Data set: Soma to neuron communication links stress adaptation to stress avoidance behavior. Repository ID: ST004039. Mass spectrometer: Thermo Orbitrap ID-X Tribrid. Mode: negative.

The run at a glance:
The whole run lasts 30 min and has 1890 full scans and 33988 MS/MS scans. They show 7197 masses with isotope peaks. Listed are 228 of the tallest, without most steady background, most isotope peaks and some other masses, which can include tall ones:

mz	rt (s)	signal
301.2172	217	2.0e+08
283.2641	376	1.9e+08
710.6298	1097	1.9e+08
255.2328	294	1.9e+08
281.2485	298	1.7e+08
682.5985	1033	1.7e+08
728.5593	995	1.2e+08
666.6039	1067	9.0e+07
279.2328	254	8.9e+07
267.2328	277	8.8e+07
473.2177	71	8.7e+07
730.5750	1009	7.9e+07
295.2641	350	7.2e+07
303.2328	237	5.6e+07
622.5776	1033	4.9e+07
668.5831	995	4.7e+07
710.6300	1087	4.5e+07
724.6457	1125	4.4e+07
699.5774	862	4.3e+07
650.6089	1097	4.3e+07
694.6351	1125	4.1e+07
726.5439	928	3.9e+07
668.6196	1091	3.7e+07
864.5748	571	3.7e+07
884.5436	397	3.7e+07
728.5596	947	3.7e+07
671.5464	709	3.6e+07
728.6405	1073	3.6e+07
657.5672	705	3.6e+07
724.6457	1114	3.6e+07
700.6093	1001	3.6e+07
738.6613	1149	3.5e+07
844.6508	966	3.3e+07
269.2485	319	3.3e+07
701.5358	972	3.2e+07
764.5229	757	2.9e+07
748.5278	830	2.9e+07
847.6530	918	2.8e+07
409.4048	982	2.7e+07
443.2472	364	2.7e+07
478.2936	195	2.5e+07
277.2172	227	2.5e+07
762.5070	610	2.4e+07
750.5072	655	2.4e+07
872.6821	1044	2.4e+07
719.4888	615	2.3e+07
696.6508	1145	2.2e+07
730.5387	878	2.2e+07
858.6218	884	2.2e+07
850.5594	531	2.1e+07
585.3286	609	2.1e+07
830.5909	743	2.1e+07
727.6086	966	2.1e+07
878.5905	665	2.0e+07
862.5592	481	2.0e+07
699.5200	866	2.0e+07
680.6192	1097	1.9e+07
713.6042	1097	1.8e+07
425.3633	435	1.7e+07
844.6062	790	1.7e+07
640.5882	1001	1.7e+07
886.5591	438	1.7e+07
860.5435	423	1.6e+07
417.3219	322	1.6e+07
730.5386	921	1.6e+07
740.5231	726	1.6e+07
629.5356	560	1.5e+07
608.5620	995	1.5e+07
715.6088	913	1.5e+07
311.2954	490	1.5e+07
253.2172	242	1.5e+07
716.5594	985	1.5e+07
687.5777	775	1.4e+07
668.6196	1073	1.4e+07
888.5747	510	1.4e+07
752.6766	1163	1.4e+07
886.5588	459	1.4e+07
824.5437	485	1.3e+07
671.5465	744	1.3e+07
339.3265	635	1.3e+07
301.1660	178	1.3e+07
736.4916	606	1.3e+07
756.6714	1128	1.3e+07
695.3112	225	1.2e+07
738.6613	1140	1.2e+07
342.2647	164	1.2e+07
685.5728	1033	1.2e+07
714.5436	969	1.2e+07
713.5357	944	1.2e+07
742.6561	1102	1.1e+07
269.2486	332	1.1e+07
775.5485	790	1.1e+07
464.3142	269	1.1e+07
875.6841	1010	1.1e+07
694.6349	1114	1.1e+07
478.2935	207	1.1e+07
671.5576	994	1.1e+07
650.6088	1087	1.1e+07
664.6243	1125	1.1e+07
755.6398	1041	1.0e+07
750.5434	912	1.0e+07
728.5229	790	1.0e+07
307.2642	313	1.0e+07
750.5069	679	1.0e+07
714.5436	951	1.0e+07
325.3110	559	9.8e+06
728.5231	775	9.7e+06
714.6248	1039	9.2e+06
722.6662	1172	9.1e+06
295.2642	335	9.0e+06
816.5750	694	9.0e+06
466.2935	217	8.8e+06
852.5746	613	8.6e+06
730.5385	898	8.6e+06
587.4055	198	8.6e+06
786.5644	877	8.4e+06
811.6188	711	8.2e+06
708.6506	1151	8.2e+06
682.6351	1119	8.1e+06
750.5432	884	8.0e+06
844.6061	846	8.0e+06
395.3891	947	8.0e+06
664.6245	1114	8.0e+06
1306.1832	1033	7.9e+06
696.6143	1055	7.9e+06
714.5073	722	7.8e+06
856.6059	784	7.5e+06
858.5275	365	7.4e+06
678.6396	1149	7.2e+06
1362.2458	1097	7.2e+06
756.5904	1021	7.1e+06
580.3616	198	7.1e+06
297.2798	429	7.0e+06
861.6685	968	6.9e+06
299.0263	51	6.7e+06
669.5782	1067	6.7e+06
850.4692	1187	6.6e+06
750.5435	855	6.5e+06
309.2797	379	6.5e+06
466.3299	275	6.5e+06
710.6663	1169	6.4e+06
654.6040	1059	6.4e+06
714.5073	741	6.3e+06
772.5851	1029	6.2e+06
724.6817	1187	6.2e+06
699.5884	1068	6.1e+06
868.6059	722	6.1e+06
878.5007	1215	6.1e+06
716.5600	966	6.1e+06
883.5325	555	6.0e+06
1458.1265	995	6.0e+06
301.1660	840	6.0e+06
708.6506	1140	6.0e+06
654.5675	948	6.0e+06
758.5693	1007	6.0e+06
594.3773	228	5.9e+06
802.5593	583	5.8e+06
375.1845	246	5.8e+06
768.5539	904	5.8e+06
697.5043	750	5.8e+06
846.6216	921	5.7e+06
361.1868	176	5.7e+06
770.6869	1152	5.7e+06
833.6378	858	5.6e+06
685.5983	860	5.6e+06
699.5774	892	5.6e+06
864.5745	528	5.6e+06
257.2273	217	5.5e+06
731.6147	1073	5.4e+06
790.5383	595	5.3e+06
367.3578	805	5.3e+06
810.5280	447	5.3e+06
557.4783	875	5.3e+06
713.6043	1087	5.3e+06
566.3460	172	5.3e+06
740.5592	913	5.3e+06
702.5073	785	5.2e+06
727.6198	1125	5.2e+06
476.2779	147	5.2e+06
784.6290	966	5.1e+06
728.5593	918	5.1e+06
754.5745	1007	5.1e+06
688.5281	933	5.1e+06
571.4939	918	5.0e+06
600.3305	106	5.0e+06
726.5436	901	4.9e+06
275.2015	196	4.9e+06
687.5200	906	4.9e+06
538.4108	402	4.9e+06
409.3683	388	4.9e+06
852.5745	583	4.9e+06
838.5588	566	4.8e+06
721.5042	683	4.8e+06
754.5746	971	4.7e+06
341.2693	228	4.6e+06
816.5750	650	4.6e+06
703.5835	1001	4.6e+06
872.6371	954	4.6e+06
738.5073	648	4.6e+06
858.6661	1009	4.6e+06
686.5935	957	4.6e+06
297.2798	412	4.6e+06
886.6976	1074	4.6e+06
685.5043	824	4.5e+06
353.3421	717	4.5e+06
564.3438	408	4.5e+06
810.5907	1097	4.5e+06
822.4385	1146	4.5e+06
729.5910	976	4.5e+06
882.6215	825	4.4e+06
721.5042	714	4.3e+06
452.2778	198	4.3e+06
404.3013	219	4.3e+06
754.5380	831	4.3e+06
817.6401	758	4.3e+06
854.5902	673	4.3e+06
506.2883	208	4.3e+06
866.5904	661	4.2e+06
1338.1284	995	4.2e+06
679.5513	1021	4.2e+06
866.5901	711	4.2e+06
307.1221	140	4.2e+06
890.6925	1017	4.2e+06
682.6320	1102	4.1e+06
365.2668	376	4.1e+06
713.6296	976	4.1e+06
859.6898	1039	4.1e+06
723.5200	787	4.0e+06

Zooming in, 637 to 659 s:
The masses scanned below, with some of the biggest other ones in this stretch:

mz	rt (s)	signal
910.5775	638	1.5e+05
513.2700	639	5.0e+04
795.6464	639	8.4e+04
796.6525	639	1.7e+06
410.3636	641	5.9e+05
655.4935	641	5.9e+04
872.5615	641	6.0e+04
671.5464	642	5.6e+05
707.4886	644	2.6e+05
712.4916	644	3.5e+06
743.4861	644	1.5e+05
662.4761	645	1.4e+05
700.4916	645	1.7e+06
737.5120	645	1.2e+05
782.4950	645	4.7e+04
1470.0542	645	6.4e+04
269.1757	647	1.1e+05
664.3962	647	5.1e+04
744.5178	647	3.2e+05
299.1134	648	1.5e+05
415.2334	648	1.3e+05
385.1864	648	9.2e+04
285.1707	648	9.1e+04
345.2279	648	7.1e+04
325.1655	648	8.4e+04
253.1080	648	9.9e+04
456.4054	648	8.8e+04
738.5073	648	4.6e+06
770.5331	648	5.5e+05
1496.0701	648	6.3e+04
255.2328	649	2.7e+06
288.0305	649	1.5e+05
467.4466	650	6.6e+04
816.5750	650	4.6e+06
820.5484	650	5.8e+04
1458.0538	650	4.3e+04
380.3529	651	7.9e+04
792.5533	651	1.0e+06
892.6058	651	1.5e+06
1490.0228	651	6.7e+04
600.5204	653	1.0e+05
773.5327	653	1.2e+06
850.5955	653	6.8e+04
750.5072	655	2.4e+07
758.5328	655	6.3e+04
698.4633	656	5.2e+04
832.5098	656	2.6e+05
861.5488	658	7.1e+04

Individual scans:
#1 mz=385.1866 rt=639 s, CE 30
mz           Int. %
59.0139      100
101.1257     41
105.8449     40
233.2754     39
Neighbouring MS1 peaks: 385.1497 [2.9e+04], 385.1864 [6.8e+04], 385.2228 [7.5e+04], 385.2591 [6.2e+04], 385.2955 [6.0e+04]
The ion is C19H29O8-. This scan alone may not settle the call. Some main peaks are unassigned, so the spectrum may be mixed. The spectrum may be mixed.

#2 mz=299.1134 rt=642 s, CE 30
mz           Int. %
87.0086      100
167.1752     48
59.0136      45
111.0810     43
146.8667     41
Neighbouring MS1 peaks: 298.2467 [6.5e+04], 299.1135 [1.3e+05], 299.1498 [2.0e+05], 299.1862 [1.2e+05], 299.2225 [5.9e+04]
The ion is C14H19O7-.
Fragment ions: 59.0136 = C2H3O2-; 87.0086 = C3H3O3-; 111.0810 = C7H11O-

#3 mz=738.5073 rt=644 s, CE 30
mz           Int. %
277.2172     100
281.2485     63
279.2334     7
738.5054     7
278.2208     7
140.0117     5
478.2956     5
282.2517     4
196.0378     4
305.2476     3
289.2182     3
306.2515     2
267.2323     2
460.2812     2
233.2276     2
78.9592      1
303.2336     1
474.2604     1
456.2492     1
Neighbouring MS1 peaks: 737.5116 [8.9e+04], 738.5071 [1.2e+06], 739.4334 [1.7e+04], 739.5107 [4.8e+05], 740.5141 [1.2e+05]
PE 18:1_18:3, C41H74NO8P, [M-H]-; phosphatidylethanolamine by its class-specific fragments.
Fragment ions: 140.0117 = C2H7NO4P-; 277.2172 = C18H29O2-; 279.2334 = C18H31O2-; 281.2485 = C18H33O2-; 738.5054 = C41H73NO8P- (precursor)

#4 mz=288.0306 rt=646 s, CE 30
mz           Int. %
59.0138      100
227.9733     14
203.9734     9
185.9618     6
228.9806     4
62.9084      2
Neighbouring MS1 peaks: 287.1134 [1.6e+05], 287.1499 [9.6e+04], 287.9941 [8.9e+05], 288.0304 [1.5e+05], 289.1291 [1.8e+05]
Ranked ion formulas (unconfirmed): C11H12Cl2N3O2-, score 0.52. Top candidate: [M-H]- of C11H13Cl2N3O2. If C11H12Cl2N3O2-: fragments: 227.9733 C8H4Cl2N3O-, 203.9734 C6H4Cl2N3O-, 59.0138 C2H3O2-. The spectrum may be mixed.

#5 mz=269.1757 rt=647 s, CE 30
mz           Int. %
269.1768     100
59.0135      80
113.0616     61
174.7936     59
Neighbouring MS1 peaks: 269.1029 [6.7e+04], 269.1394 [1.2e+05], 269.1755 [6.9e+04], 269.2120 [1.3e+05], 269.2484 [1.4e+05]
Tentative composition C15H25O4-. This scan alone may not settle the call. The spectrum may be mixed.
Fragment ions: 59.0135 = C2H3O2-; 113.0616 = C6H9O2-; 269.1768 = C15H25O4- (precursor)

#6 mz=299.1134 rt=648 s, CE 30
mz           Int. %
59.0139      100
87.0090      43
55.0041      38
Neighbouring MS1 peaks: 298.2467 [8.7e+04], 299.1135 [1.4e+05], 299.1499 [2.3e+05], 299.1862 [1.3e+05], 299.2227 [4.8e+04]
Tentative composition C14H19O7-. The spectrum may be mixed.
Fragment ions: 59.0139 = C2H3O2-; 87.0090 = C3H3O3-

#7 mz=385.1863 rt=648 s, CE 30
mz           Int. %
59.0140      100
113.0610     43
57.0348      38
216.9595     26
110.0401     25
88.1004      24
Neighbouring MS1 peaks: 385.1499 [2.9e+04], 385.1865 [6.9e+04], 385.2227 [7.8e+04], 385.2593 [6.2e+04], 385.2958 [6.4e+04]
The ion is C19H29O8-.
Fragment ions: 57.0348 = C3H5O-; 59.0140 = C2H3O2-; 113.0610 = C6H9O2-

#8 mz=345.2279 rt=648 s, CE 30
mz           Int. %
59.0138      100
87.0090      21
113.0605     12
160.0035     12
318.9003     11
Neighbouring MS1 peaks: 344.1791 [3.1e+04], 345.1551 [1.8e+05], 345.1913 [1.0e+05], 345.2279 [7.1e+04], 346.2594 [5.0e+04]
The ion is C18H33O6-.
Fragment ions: 59.0138 = C2H3O2-; 87.0090 = C3H3O3-; 113.0605 = C6H9O2-

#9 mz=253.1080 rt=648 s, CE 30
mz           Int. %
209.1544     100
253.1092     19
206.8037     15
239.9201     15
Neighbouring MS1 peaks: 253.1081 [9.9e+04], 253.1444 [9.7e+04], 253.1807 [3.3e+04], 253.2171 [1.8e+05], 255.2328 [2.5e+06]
Tentative composition C13H17O5-. This ion alone may not settle the call. The spectrum may be mixed.

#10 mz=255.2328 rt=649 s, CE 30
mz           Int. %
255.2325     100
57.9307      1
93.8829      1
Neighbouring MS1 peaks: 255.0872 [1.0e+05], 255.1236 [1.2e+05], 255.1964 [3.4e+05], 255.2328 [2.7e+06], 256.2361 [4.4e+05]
Tentative composition C16H31O2-. This scan alone may not settle the call.

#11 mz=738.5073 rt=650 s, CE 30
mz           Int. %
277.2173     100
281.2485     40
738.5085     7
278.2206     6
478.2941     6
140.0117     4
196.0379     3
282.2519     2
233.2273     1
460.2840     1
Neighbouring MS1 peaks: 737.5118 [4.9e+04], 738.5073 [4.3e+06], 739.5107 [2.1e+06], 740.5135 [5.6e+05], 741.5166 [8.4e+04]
Lipid: PE 18:1_18:3 (C41H74NO8P, [M-H]-).
Fragment ions: 140.0117 = C2H7NO4P-; 277.2173 = C18H29O2-; 281.2485 = C18H33O2-; 478.2941 = C23H45NO7P-; 738.5085 = C41H73NO8P- (precursor)

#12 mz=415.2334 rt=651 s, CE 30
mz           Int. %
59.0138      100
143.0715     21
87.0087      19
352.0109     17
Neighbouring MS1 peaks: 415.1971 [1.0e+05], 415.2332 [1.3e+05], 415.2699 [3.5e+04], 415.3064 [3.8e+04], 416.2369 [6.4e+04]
The ion is C21H35O8-.
Fragment ions: 59.0138 = C2H3O2-; 87.0087 = C3H3O3-; 143.0715 = C7H11O3-

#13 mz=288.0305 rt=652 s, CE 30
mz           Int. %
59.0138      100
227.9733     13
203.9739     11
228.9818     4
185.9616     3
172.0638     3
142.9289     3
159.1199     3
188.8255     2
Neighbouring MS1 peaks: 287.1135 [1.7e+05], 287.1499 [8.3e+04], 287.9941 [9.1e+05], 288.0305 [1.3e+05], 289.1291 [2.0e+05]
Ranked ion formulas (unconfirmed): C11H12Cl2N3O2-, score 0.64. Top candidate: [M-H]- of C11H13Cl2N3O2. If C11H12Cl2N3O2-: fragment formulas: 227.9733 C8H4Cl2N3O-, 203.9739 C6H4Cl2N3O-, 59.0138 C2H3O2-. The spectrum may be mixed.

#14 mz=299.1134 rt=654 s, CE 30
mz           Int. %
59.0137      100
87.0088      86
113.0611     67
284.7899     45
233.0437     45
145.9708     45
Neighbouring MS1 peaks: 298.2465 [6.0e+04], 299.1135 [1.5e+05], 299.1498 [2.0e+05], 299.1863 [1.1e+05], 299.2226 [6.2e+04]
Tentative composition C14H19O7-. The spectrum may be mixed.
Fragment ions: 59.0137 = C2H3O2-; 87.0088 = C3H3O3-; 113.0611 = C6H9O2-

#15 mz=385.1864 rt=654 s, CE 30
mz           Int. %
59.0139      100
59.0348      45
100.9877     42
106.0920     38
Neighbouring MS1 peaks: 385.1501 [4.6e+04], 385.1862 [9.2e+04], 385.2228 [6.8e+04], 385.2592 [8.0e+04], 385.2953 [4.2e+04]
Tentative composition C19H29O8-. The spectrum may be mixed.
Fragment ions: 59.0139 = C2H3O2-; 100.9877 = C3HO4-

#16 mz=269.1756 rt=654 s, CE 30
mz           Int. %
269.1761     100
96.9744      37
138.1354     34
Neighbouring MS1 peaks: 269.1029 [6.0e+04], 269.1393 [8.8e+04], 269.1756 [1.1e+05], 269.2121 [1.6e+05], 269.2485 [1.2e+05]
Tentative composition C15H25O4-. This scan alone may not settle the call. The spectrum may be mixed.

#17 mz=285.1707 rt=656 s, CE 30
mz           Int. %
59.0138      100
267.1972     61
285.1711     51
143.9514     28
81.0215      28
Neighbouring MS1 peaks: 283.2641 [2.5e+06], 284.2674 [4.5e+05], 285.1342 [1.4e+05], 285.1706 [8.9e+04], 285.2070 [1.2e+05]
Tentative composition C15H25O5-. This scan alone may not settle the call. The spectrum may be mixed.

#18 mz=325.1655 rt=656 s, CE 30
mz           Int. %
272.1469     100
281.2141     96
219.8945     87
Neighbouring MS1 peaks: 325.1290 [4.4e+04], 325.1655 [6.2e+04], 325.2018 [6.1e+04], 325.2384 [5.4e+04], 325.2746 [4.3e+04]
The ion is C17H25O6-. This scan alone may not settle the call. The spectrum may be mixed.

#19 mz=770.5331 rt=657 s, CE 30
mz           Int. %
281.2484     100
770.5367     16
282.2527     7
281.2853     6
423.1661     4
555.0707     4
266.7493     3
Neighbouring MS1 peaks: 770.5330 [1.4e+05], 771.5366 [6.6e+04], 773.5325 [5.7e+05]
Tentative composition C42H77NO9P-.
Fragment ions: 281.2484 = C18H33O2-; 281.2853 = C19H37O-; 770.5367 = C42H77NO9P- (precursor)

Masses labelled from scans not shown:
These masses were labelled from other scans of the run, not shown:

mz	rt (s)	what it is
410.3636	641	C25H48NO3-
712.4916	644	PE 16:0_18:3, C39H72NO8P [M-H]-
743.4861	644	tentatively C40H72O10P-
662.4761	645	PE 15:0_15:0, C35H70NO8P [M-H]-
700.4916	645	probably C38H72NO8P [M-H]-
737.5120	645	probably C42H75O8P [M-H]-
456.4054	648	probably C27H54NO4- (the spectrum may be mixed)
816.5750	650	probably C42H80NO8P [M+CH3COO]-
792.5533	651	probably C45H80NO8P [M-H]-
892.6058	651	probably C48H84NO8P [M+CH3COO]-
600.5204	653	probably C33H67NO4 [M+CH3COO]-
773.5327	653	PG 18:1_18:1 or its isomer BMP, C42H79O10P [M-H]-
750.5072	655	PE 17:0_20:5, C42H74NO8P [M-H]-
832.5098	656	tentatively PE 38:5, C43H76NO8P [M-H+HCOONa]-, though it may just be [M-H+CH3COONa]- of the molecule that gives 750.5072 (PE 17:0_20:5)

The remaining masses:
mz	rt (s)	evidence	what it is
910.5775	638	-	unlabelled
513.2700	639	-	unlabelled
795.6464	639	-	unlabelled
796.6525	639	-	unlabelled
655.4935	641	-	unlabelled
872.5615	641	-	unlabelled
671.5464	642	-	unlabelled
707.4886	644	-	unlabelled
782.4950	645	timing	probably [M-H+CH3COONa]- of the molecule that gives 700.4916 (C38H72NO8P)
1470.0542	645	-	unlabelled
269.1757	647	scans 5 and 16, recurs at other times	tentatively C15H25O4- (the spectrum may be mixed) (perhaps background, or a peak's tail)
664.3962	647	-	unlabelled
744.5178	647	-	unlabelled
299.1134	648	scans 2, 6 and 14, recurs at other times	C14H19O7- (perhaps background, or a peak's tail)
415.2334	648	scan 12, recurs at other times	C21H35O8- (perhaps background, or a peak's tail)
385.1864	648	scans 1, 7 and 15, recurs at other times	probably C19H29O8- (the spectrum may be mixed) (perhaps background, or a peak's tail)
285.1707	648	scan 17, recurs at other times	tentatively C15H25O5- (the spectrum may be mixed) (perhaps background, or a peak's tail)
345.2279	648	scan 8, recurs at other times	C18H33O6- (perhaps background, or a peak's tail)
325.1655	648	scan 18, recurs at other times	probably C17H25O6- (the spectrum may be mixed) (perhaps background, or a peak's tail)
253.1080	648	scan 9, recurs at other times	tentatively C13H17O5- (the spectrum may be mixed) (perhaps background, or a peak's tail)
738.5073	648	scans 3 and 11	PE 18:1_18:3, C41H74NO8P [M-H]-
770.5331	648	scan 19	tentatively C42H77NO9P-
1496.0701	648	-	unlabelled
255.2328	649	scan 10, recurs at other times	tentatively C16H31O2- (perhaps background, or a peak's tail)
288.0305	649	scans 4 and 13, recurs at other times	unlabelled (perhaps background, or a peak's tail)
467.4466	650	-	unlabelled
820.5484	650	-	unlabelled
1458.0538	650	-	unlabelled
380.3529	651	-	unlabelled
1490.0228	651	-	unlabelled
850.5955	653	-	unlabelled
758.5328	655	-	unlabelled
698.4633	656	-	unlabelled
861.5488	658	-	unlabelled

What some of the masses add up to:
- At 645 s, 2 masses probably come from one molecule, C38H72NO8P: 700.4916 [M-H]- and 782.4950 [M-H+CH3COONa]-.